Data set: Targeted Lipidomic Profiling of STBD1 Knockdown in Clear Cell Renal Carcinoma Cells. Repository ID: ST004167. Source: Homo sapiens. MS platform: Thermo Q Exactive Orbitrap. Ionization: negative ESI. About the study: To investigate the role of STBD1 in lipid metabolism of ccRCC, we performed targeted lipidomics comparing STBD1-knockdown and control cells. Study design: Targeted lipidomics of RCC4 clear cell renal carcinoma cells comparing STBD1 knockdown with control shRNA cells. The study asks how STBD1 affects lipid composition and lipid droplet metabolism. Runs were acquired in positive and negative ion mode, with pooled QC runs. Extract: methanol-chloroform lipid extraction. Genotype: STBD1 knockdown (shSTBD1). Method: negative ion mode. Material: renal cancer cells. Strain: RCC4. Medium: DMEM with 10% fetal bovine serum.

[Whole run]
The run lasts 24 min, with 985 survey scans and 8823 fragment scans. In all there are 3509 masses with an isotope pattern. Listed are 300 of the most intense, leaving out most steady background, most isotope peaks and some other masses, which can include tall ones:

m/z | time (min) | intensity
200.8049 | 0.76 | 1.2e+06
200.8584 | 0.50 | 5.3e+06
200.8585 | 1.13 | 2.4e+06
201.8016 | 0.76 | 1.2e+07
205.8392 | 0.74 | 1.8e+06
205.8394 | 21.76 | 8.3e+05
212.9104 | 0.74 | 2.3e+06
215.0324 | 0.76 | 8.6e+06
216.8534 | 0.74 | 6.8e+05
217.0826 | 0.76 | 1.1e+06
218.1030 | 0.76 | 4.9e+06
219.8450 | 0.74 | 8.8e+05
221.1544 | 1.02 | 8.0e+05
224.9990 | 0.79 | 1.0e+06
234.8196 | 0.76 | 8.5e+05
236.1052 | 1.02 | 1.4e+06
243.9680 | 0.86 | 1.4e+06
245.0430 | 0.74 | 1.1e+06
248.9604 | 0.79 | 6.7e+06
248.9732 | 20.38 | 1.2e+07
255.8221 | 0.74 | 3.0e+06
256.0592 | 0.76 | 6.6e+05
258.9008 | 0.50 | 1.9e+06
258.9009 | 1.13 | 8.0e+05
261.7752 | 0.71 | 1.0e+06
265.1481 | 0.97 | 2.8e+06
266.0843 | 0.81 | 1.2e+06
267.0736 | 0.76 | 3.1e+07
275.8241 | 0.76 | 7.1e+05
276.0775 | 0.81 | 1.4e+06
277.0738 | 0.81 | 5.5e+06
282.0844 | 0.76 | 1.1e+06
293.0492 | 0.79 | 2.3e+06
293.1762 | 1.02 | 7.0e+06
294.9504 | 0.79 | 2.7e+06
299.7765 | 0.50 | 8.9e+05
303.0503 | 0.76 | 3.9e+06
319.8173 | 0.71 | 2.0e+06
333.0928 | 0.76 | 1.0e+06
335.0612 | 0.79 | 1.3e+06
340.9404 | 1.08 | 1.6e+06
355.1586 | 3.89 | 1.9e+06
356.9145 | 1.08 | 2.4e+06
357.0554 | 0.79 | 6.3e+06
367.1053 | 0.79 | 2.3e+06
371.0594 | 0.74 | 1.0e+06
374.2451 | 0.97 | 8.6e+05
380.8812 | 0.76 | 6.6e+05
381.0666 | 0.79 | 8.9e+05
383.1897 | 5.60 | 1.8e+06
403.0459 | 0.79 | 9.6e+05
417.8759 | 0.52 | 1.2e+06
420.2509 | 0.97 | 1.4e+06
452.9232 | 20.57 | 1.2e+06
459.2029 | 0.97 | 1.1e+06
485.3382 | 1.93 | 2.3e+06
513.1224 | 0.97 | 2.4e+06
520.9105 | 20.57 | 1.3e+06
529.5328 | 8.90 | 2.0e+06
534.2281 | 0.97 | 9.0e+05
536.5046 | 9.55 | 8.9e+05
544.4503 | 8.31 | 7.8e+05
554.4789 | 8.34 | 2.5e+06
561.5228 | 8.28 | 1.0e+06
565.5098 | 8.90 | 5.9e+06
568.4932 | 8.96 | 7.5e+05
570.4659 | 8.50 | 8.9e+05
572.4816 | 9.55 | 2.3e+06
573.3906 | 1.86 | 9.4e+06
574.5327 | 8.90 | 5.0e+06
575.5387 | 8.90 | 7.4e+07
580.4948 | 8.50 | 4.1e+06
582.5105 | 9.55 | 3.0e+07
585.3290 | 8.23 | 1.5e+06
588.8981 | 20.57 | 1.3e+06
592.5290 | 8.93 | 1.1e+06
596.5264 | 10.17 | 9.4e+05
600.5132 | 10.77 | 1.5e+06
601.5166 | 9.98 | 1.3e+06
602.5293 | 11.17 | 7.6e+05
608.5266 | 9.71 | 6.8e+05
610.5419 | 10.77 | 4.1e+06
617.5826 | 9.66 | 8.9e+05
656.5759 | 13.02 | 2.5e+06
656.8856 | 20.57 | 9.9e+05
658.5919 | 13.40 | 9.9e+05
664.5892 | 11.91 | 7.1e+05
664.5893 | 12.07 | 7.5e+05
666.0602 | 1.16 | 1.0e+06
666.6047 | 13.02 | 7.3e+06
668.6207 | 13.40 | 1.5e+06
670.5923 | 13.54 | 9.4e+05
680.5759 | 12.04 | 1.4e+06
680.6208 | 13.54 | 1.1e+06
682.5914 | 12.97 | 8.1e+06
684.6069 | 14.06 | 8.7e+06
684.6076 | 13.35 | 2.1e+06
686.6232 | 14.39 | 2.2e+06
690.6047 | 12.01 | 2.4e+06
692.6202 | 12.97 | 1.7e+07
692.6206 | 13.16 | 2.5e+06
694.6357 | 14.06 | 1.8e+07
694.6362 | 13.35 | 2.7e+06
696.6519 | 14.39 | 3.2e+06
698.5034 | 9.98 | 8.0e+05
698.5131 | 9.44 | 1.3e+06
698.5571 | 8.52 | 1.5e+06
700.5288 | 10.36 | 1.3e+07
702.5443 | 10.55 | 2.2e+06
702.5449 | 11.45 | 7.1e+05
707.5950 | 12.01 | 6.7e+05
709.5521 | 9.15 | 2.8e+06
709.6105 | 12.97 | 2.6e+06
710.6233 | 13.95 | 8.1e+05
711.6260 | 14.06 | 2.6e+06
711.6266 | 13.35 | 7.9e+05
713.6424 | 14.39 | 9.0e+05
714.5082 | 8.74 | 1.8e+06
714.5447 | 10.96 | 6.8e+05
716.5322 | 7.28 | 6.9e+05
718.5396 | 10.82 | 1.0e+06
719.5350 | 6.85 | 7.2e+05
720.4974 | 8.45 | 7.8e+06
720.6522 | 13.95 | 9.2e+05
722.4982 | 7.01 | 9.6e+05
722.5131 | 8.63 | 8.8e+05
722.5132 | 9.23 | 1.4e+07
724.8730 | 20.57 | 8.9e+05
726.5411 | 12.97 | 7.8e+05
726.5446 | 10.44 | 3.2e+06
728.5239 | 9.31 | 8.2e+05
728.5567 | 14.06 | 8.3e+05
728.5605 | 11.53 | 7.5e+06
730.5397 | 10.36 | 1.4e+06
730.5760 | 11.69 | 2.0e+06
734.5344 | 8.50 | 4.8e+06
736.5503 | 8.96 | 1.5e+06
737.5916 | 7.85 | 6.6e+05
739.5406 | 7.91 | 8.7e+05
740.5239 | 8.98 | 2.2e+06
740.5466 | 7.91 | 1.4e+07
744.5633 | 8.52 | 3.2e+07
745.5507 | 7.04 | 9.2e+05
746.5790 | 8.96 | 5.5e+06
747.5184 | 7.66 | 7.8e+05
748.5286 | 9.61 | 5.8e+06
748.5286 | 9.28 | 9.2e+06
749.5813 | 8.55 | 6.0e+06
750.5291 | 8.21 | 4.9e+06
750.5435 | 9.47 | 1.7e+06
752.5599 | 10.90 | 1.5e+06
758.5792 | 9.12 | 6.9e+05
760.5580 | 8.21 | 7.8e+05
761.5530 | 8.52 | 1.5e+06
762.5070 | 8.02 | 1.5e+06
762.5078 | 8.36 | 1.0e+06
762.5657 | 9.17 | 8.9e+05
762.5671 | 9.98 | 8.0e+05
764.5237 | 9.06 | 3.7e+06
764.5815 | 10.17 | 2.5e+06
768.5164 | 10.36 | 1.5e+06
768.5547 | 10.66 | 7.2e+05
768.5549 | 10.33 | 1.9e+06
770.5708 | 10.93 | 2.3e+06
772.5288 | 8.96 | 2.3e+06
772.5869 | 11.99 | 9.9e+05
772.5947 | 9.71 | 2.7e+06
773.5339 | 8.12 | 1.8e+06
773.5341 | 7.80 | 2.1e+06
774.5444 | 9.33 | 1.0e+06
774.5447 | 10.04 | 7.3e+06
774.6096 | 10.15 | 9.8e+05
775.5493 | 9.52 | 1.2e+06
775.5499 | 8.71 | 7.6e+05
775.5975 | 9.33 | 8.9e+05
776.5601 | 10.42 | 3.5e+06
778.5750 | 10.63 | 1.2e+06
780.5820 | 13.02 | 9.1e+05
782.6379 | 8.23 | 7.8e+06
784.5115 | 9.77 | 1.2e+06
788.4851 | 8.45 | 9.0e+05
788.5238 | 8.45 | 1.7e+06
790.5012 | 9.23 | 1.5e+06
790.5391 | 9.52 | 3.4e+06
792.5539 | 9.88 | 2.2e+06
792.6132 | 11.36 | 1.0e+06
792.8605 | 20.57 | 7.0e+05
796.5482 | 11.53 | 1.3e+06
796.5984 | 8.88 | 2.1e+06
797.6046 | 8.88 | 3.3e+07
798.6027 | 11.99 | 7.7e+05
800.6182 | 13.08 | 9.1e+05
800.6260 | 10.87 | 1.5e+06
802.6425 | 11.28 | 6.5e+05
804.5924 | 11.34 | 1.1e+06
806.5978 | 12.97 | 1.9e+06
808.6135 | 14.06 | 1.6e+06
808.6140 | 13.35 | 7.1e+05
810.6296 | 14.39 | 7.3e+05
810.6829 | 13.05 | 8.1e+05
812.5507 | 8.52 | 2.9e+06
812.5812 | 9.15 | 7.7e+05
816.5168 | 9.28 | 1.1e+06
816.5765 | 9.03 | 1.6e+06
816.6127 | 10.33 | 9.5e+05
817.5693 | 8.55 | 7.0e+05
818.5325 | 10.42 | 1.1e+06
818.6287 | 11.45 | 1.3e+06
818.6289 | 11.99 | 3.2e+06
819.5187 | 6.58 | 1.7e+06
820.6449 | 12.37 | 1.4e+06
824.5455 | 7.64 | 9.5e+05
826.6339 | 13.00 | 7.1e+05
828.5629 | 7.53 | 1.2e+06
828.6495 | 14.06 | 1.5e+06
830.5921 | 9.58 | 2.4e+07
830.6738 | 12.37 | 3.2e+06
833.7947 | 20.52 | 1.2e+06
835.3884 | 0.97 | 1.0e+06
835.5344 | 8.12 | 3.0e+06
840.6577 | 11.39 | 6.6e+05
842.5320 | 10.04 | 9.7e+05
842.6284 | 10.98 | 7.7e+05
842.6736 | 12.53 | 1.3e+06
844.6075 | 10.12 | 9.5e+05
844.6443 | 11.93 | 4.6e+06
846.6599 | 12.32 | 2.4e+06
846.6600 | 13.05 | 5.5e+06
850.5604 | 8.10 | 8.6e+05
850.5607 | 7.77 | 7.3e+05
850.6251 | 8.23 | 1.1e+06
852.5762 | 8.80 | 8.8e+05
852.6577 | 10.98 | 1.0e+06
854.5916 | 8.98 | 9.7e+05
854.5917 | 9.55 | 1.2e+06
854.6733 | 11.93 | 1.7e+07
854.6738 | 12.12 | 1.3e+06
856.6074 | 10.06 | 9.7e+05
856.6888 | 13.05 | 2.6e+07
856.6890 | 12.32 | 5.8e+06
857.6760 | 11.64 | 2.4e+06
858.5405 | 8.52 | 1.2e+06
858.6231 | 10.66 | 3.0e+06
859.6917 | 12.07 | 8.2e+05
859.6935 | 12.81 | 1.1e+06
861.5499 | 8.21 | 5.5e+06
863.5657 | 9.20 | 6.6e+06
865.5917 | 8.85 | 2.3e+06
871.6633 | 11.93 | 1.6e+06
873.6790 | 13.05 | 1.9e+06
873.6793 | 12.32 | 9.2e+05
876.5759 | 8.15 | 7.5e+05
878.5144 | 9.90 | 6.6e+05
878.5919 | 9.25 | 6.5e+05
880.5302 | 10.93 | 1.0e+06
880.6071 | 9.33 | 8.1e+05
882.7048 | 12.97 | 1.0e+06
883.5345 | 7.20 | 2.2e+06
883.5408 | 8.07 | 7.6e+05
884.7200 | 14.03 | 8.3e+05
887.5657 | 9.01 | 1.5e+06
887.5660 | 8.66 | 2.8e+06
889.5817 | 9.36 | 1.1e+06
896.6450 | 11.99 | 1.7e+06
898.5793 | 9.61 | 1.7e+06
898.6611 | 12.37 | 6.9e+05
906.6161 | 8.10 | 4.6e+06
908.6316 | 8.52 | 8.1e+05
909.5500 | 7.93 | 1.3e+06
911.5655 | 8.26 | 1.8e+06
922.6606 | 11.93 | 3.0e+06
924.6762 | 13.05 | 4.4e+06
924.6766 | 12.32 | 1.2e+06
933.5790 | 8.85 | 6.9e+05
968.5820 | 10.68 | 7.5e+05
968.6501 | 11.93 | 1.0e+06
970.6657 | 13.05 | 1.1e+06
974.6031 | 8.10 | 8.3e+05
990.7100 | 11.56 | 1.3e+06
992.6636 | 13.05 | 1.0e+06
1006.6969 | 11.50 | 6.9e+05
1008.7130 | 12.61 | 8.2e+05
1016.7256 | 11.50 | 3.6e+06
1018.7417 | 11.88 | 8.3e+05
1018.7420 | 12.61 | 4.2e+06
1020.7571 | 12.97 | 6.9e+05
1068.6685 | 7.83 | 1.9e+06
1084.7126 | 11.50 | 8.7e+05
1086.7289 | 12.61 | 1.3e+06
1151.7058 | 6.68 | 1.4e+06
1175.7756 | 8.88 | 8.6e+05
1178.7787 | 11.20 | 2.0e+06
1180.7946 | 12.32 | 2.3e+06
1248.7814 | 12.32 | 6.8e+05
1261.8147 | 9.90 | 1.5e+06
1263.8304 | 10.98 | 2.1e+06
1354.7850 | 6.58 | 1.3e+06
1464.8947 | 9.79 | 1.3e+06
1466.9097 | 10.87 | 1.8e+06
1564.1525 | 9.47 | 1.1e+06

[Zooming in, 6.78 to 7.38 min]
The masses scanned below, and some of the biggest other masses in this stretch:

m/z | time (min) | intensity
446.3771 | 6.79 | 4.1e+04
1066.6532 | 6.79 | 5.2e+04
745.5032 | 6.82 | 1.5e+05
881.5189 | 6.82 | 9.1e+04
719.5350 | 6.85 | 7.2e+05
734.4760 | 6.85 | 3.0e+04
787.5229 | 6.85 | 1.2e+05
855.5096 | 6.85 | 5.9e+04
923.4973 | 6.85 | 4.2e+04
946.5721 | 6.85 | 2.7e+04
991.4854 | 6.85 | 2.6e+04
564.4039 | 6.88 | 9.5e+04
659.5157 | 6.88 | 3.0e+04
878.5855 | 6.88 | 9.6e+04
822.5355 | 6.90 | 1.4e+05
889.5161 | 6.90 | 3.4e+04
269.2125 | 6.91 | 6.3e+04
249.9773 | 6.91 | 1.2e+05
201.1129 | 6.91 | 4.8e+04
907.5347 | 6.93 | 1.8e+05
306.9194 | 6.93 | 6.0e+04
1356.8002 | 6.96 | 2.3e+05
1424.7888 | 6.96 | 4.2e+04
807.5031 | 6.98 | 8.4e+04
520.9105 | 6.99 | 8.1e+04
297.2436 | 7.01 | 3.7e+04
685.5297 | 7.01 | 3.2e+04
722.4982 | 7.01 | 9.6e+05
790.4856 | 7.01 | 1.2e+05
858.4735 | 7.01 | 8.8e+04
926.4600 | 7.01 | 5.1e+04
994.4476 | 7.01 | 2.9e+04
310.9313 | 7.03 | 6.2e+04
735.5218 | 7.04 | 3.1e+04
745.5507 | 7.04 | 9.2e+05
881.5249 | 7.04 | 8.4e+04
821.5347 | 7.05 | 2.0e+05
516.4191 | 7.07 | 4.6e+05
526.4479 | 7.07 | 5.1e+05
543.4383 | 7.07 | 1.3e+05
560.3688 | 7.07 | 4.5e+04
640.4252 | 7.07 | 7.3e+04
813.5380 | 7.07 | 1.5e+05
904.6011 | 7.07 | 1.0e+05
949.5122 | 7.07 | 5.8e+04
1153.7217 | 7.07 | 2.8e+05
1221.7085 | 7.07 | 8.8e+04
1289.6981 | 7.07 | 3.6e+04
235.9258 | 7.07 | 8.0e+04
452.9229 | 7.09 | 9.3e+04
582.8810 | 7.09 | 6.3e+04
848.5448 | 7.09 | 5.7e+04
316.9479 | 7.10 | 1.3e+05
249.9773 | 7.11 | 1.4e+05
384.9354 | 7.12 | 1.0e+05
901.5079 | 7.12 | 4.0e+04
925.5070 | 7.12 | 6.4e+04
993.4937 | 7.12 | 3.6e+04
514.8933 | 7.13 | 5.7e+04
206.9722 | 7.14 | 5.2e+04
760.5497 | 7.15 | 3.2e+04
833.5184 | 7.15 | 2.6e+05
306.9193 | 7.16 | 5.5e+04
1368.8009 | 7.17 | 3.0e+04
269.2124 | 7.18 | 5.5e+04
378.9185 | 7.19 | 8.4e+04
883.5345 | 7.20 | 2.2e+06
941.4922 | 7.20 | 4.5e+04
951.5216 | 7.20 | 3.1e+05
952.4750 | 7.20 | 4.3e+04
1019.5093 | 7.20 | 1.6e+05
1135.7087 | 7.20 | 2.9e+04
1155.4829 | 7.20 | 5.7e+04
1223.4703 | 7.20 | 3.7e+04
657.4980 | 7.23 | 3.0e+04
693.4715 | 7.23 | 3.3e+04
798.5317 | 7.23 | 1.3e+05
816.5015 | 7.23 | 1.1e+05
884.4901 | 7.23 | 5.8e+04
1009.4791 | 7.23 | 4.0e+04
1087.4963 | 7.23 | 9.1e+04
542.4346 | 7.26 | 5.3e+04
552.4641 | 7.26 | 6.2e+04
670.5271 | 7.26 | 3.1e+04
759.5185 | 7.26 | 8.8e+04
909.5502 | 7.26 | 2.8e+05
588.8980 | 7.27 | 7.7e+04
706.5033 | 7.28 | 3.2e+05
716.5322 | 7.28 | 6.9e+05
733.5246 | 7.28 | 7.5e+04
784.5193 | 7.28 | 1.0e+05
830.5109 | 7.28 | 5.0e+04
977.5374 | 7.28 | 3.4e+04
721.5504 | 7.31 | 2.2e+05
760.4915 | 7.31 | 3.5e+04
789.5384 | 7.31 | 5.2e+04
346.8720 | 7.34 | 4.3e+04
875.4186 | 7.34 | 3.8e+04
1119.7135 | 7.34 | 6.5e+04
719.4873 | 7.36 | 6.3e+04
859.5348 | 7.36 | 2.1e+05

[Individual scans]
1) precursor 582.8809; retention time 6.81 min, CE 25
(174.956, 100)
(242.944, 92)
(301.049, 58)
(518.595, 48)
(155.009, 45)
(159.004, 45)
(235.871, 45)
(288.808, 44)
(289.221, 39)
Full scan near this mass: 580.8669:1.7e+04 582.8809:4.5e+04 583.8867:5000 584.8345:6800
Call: Reads as inorganic or metal-containing ion. This scan alone may not settle the call.

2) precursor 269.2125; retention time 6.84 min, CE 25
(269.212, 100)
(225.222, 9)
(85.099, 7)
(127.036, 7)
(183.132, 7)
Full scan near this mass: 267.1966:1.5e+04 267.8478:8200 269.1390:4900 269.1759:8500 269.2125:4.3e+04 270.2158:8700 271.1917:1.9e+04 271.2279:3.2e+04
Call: Precursor loses CO2 to 225.222. Tentative composition C16H29O3-.

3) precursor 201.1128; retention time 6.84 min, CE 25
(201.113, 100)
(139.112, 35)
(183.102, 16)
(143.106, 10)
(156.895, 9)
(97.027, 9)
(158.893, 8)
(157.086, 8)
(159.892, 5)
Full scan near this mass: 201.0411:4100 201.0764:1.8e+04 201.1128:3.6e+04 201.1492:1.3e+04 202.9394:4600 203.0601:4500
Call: Precursor loses H2O to 183.102. Tentative composition C10H17O4-. This scan alone may not settle the call.

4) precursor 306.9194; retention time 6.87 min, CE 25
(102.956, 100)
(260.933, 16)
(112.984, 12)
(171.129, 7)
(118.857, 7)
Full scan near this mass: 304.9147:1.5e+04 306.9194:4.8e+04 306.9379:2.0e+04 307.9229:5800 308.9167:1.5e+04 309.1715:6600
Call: Reads as inorganic or metal-containing ion.

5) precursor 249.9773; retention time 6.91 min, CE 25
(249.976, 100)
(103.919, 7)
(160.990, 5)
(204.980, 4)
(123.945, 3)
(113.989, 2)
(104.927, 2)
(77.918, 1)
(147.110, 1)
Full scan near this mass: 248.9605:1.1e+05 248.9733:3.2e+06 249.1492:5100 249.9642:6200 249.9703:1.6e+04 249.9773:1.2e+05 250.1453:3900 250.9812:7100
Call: Reads as inorganic or metal-containing ion.

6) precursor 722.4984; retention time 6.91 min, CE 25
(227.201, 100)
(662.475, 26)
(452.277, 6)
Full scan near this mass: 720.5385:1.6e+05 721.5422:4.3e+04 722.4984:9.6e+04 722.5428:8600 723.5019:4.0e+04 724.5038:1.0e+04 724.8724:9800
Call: The fragments point to phosphatidylcholine: PC 14:0_14:0, C36H72NO8P, [M+HCOO]-.

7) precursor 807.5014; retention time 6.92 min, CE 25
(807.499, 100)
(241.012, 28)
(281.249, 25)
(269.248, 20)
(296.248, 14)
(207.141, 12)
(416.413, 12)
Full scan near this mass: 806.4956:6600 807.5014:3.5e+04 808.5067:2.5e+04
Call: Probably PI 32:1, C41H77O13P, as [M-H]-. This scan alone may not settle the call.

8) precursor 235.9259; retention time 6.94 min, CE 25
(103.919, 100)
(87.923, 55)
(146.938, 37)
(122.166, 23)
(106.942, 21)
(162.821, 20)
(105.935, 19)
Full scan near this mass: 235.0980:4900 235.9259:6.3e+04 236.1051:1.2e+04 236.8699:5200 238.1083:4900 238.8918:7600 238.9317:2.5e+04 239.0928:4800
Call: Reads as inorganic or metal-containing ion.

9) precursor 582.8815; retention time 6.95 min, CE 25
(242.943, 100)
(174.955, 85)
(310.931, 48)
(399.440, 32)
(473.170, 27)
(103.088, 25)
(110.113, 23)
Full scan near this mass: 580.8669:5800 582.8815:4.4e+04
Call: Reads as inorganic or metal-containing ion. This scan alone may not settle the call.

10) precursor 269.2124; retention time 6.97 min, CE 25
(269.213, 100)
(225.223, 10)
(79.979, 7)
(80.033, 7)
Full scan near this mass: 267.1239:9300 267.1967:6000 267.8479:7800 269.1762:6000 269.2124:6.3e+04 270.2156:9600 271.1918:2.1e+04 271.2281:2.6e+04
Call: Precursor loses CO2 to 225.223. The ion is C16H29O3-.

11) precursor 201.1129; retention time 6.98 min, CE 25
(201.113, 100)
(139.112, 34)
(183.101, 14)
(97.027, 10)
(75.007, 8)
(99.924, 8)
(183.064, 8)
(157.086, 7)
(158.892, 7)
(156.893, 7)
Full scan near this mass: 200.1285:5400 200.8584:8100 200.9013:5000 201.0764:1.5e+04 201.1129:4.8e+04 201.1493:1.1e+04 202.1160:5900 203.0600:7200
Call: Precursor loses H2O to 183.101. Tentative composition C10H17O4-. This scan alone may not settle the call.

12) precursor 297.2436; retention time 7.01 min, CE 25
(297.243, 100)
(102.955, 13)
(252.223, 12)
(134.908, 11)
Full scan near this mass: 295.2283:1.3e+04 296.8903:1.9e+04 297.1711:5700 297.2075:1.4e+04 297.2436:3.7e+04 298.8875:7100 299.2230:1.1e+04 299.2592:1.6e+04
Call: The ion is C18H33O3-. The spectrum may be mixed.

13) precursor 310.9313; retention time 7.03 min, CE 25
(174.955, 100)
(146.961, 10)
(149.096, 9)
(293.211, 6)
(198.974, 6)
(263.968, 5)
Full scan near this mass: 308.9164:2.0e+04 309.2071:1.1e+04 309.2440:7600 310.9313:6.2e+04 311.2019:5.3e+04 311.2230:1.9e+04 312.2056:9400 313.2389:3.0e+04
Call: Reads as inorganic or metal-containing ion. The spectrum may be mixed.

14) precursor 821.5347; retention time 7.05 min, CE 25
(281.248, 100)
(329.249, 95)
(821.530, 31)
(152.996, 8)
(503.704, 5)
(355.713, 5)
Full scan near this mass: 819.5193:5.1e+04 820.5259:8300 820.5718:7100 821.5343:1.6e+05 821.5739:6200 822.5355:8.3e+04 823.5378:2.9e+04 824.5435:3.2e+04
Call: Fragments: 329.249 C22H33O2-, 281.248 C18H33O2-, 152.996 C3H6O5P-. Fragments are those of a phosphatidylglycerol (or its isomer BMP). Mass fits PG 18:1_22:5, C46H79O10P, as [M-H]-.

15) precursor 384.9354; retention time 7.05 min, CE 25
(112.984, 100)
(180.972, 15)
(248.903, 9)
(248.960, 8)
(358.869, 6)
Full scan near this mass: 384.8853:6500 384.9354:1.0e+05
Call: Probably not a sample metabolite as such: salt cluster ion, C6O6F9Na2-.

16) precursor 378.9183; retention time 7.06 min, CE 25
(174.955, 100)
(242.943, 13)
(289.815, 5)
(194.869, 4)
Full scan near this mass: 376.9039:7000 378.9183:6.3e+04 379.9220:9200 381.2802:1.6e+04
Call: Reads as inorganic or metal-containing ion.

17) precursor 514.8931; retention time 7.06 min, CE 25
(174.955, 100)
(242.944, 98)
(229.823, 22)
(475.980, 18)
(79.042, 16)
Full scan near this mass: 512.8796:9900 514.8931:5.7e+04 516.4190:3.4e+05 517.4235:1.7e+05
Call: Reads as inorganic or metal-containing ion.

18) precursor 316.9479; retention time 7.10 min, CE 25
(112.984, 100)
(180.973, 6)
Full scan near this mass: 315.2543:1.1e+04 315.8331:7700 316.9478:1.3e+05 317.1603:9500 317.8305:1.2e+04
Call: Reads as inorganic or metal-containing ion.

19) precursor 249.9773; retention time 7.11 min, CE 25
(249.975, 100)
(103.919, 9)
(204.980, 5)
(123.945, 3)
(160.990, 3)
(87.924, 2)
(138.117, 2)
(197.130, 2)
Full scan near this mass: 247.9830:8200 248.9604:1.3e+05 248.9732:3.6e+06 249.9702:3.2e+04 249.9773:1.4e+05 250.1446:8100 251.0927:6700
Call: Reads as inorganic or metal-containing ion.

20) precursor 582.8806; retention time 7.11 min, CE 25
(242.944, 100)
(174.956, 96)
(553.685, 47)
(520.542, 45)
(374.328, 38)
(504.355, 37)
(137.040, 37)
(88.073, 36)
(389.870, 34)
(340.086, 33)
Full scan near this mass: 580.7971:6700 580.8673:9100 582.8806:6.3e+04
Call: Reads as inorganic or metal-containing ion. This scan alone may not settle the call.

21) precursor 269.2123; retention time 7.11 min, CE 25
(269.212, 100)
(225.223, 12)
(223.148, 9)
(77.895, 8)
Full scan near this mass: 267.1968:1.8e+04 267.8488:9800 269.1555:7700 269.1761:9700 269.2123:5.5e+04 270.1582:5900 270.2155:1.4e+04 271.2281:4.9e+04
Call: Precursor loses CO2 to 225.223. Tentative composition C16H29O3-.

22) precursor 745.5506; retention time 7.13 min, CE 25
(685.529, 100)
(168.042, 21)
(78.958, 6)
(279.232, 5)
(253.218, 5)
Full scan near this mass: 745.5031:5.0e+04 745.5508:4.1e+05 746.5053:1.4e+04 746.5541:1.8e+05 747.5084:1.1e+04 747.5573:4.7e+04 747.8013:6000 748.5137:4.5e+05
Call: Peaks explained: 685.529 C38H74N2O6P-, 279.232 C18H31O2-, 253.218 C16H29O2-, 168.042 C4H11NO4P-. SM 34:2;O2, C39H77N2O6P, [M+HCOO]-; sphingomyelin by its class-specific fragments.

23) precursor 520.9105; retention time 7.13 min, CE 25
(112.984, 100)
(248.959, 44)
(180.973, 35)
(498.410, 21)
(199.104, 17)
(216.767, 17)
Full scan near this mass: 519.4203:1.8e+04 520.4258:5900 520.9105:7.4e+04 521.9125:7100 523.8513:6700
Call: Reads as inorganic or metal-containing ion.

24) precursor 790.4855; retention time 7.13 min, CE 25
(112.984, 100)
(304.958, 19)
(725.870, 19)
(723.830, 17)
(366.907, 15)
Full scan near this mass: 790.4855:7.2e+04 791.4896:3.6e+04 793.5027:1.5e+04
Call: This mass peaks at the same time as that of scan 6, and together they fit one molecule, C36H72NO8P, as [M+HCOO]- there and [M+HCOO+HCOONa]- here. The ion is then C38H74NNaO12P-.

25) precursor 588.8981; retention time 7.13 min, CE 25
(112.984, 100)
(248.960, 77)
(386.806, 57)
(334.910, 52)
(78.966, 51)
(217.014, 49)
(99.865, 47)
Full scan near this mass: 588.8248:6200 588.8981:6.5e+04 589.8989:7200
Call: Reads as inorganic or metal-containing ion.

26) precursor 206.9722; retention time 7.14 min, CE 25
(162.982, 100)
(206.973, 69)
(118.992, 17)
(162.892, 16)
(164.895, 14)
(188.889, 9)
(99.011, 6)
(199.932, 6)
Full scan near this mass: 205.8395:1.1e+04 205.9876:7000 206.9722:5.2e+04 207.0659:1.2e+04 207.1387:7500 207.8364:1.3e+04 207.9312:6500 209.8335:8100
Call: Reads as inorganic or metal-containing ion.

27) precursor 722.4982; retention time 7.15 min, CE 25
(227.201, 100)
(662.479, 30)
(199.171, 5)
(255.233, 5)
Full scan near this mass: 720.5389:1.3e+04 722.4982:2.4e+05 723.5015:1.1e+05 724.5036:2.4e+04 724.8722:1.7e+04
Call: PC 14:0_14:0, C36H72NO8P, [M+HCOO]-; phosphatidylcholine by its class-specific fragments. The spectrum gives chain length, not branching or attachment site.

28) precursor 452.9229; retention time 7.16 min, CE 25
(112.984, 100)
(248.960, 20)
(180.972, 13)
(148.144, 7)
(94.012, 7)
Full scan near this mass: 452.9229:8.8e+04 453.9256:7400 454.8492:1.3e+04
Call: Probably not a sample metabolite as such: salt cluster ion, C7H7O14Na6-.

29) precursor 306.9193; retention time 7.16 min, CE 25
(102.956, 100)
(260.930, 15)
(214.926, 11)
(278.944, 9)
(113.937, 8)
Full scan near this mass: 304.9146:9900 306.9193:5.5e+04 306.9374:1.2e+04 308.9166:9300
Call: Reads as inorganic or metal-containing ion.

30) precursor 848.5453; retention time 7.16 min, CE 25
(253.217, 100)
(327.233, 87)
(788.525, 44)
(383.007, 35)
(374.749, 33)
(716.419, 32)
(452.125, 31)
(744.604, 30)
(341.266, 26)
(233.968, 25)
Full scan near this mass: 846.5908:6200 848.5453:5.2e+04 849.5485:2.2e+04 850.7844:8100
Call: Lipid: PC 16:1_22:6 (C46H78NO8P, [M+HCOO]-).

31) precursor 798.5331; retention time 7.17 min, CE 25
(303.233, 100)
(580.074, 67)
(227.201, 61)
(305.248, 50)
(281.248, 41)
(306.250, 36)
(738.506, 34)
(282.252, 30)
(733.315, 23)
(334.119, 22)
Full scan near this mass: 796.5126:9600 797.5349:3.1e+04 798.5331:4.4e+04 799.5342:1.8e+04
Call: A weak lead: PC 34:4, C42H76NO8P, [M+HCOO]-.

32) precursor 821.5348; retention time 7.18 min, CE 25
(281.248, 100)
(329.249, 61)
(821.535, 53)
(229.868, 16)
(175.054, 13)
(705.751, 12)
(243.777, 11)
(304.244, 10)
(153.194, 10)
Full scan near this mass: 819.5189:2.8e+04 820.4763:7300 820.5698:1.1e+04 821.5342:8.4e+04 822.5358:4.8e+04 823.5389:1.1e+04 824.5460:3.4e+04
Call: Fragments: 329.249 C22H33O2-, 281.248 C18H33O2-. Likely formula C46H79O10P ([M-H]-, ion C46H78O10P-). Class: Glycerophospholipids.

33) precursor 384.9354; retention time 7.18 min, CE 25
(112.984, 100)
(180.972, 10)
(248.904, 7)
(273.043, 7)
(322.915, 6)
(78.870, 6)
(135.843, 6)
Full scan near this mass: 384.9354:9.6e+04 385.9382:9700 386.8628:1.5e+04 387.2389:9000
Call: Probably not a sample metabolite as such: salt cluster ion, C6O6F9Na2-.

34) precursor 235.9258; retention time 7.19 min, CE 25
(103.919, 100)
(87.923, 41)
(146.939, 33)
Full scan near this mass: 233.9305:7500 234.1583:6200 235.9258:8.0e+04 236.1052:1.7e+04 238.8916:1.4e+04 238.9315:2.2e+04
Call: Reads as inorganic or metal-containing ion.

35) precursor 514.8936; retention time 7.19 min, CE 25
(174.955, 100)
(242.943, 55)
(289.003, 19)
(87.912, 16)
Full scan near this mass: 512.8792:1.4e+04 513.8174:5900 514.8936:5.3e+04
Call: Reads as inorganic or metal-containing ion.

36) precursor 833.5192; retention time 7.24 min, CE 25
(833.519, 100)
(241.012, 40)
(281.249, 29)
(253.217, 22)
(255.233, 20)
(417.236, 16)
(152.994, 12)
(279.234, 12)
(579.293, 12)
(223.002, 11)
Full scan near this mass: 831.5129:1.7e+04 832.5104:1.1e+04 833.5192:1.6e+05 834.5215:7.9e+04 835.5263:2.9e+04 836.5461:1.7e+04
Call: [M-H]- of PI 34:2, C43H79O13P (rule-based lipid annotation). Only the total of carbons and double bonds is known.

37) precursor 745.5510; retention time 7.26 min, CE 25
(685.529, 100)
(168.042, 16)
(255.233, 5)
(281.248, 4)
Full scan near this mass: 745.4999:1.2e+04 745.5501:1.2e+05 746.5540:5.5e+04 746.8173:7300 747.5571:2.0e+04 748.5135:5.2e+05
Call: sphingomyelin; SM 34:2;O2; C39H77N2O6P; [M+HCOO]-.

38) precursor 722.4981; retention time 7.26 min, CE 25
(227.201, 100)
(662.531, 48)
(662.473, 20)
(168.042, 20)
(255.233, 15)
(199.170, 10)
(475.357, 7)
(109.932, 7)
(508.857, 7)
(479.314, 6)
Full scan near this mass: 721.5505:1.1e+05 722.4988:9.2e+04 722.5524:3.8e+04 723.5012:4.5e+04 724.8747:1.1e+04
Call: Assigned product ions: 255.233 C16H31O2-, 227.201 C14H27O2-, 199.170 C12H23O2-, 168.042 C4H11NO4P-. PC 14:0_14:0, C36H72NO8P, [M+HCOO]-; phosphatidylcholine by its class-specific fragments.

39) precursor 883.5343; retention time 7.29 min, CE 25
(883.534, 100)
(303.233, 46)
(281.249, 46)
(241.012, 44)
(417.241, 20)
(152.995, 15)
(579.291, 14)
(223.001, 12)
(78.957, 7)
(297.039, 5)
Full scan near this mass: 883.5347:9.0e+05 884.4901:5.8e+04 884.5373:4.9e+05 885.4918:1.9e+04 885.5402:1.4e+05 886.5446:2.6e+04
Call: Fragments: 303.233 C20H31O2-, 281.249 C18H33O2-, 241.012 C6H10O8P-. Fragments are those of a phosphatidylinositol. Mass fits PI 18:1_20:4, C47H81O13P, as [M-H]-.

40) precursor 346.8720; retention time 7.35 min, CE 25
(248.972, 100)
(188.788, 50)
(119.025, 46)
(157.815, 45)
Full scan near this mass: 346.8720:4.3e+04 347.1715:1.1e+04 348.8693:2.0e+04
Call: Reads as inorganic or metal-containing ion.

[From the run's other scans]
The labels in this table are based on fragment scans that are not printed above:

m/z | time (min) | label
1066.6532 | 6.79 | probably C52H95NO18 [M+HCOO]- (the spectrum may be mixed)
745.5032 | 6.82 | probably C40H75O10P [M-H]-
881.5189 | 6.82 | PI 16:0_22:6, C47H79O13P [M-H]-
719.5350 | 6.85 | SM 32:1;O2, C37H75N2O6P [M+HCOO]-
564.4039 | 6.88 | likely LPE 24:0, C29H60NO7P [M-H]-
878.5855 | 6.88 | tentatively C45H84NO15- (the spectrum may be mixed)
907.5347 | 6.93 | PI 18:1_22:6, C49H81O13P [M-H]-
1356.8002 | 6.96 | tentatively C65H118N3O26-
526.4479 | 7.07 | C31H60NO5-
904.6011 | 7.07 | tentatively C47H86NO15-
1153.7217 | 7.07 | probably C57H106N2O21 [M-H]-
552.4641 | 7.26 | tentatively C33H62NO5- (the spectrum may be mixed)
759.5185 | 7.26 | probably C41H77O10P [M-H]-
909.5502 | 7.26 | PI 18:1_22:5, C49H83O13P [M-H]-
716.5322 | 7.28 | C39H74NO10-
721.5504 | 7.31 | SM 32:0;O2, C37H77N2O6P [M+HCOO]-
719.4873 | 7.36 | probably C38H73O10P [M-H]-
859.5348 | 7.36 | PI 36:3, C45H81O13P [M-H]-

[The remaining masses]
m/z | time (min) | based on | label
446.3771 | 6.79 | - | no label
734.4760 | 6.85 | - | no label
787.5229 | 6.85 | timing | probably [M+HCOO+HCOONa]- of the molecule that gives 719.5350 (SM 32:1;O2)
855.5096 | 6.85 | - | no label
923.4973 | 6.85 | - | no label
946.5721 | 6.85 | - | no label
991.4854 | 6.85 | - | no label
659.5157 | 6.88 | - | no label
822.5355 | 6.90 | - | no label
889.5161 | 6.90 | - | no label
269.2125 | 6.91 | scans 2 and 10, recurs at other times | tentatively C16H29O3- (perhaps background, or a peak's tail)
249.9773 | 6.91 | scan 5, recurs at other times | probably an inorganic or metal-containing ion (perhaps background, or a peak's tail)
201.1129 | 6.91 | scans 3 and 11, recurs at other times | tentatively C10H17O4- (perhaps background, or a peak's tail)
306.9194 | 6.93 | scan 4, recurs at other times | probably an inorganic or metal-containing ion (perhaps background, or a peak's tail)
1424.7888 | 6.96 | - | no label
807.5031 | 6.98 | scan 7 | likely PI 32:1, C41H77O13P [M-H]-
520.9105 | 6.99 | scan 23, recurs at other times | probably an inorganic or metal-containing ion (perhaps background, or a peak's tail)
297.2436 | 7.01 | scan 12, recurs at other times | probably C18H33O3- (the spectrum may be mixed) (perhaps background, or a peak's tail)
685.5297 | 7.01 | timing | probably an in-source fragment of the molecule that gives 745.5507 (SM 34:2;O2)
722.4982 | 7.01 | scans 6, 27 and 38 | PC 14:0_14:0, C36H72NO8P [M+HCOO]-
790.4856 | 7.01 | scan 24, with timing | probably [M+HCOO+HCOONa]- of the molecule that gives 722.4982 (PC 14:0_14:0)
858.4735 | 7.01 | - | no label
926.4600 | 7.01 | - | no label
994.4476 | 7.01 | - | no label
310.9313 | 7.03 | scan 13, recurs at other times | probably an inorganic or metal-containing ion (perhaps background, or a peak's tail)
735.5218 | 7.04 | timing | probably [M+Cl]- of the molecule that gives 745.5507 (SM 34:2;O2)
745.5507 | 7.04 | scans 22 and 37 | SM 34:2;O2, C39H77N2O6P [M+HCOO]-
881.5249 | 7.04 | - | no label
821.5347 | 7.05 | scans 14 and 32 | PG 18:1_22:5 or its isomer BMP, C46H79O10P [M-H]-
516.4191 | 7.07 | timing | probably [M+Cl]- of the molecule that gives 526.4479 (C30H59NO3)
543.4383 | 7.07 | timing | probably [M+NO3]- of the molecule that gives 526.4479 (C30H59NO3)
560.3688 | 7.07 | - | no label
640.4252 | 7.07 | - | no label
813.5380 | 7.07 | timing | probably [M+HCOO+HCOONa]- of the molecule that gives 745.5507 (SM 34:2;O2)
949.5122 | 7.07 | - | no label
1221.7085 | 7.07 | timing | probably [M-H+HCOONa]- of the molecule that gives 1153.7217 (C57H106N2O21)
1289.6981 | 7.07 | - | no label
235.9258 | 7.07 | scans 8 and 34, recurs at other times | probably an inorganic or metal-containing ion (perhaps background, or a peak's tail)
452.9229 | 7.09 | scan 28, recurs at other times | probably a salt cluster ion (perhaps background, or a peak's tail)
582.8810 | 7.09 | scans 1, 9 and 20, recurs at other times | probably an inorganic or metal-containing ion (perhaps background, or a peak's tail)
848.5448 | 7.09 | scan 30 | PC 16:1_22:6, C46H78NO8P [M+HCOO]-
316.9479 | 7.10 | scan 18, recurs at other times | probably an inorganic or metal-containing ion (perhaps background, or a peak's tail)
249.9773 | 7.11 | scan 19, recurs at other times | probably an inorganic or metal-containing ion (perhaps background, or a peak's tail)
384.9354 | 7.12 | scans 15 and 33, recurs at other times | probably a salt cluster ion (perhaps background, or a peak's tail)
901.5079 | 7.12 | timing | probably [M-H+HCOONa]- of the molecule that gives 833.5184 (PI 34:2)
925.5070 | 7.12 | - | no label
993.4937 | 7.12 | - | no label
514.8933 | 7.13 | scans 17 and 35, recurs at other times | probably an inorganic or metal-containing ion (perhaps background, or a peak's tail)
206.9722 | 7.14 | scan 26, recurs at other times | probably an inorganic or metal-containing ion (perhaps background, or a peak's tail)
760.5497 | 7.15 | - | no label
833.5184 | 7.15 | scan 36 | PI 34:2, C43H79O13P [M-H]-
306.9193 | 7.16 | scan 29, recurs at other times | probably an inorganic or metal-containing ion (perhaps background, or a peak's tail)
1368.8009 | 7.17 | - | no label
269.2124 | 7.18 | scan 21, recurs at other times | tentatively C16H29O3- (perhaps background, or a peak's tail)
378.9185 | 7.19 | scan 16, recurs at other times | probably an inorganic or metal-containing ion (perhaps background, or a peak's tail)
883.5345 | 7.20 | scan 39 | PI 18:1_20:4, C47H81O13P [M-H]-
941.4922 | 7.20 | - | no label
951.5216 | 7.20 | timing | probably [M-H+HCOONa]- of the molecule that gives 883.5345 (PI 18:1_20:4)
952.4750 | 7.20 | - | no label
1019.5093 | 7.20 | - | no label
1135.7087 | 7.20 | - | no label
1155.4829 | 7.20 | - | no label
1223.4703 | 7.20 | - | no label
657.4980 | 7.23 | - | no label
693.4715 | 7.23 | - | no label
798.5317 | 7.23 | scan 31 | tentatively PC 34:4, C42H76NO8P [M+HCOO]-
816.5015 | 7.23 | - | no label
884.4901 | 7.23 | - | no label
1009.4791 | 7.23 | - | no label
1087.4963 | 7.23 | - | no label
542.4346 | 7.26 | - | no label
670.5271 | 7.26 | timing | probably [M-H]- of the molecule that gives 716.5322 (C38H73NO8)
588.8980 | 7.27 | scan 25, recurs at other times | probably an inorganic or metal-containing ion (perhaps background, or a peak's tail)
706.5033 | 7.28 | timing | probably [M+Cl]- of the molecule that gives 716.5322 (C38H73NO8)
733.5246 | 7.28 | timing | probably [M+NO3]- of the molecule that gives 716.5322 (C38H73NO8)
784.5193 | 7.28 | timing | probably [M+HCOO+HCOONa]- of the molecule that gives 716.5322 (C38H73NO8)
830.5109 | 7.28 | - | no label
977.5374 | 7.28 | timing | probably [M-H+HCOONa]- of the molecule that gives 909.5502 (PI 18:1_22:5)
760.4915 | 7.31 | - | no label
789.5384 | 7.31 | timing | probably [M+HCOO+HCOONa]- of the molecule that gives 721.5504 (SM 32:0;O2)
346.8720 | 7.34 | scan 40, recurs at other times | probably an inorganic or metal-containing ion (perhaps background, or a peak's tail)
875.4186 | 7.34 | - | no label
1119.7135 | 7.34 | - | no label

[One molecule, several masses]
- At 6.85 min, 2 masses probably come from one molecule, SM 32:1;O2 (C37H75N2O6P): 719.5350 [M+HCOO]- and 787.5229 [M+HCOO+HCOONa]-.
- At 7.01 min, 2 masses probably come from one molecule, PC 14:0_14:0 (C36H72NO8P): 722.4982 [M+HCOO]- and 790.4856 [M+HCOO+HCOONa]-.
- At 7.04 min, 4 masses probably come from one molecule, SM 34:2;O2 (C39H77N2O6P): 745.5507 [M+HCOO]-, 735.5218 [M+Cl]-, 813.5380 [M+HCOO+HCOONa]- and 685.5297 fragment.
- At 7.07 min, 2 masses probably come from one molecule, C57H106N2O21: 1153.7217 [M-H]- and 1221.7085 [M-H+HCOONa]-.
- At 7.07 min, 3 masses probably come from one molecule, C30H59NO3: 526.4479 [M+HCOO]-, 516.4191 [M+Cl]- and 543.4383 [M+NO3]-.
- At 7.15 min, 2 masses probably come from one molecule, PI 34:2 (C43H79O13P): 833.5184 [M-H]- and 901.5079 [M-H+HCOONa]-.
- At 7.20 min, 2 masses probably come from one molecule, PI 18:1_20:4 (C47H81O13P): 883.5345 [M-H]- and 951.5216 [M-H+HCOONa]-.
- At 7.26 min, 2 masses probably come from one molecule, PI 18:1_22:5 (C49H83O13P): 909.5502 [M-H]- and 977.5374 [M-H+HCOONa]-.
- At 7.28 min, 5 masses probably come from one molecule, C38H73NO8: 716.5322 [M+HCOO]-, 670.5271 [M-H]-, 706.5033 [M+Cl]-, 733.5246 [M+NO3]- and 784.5193 [M+HCOO+HCOONa]-.
- At 7.31 min, 2 masses probably come from one molecule, SM 32:0;O2 (C37H77N2O6P): 721.5504 [M+HCOO]- and 789.5384 [M+HCOO+HCOONa]-.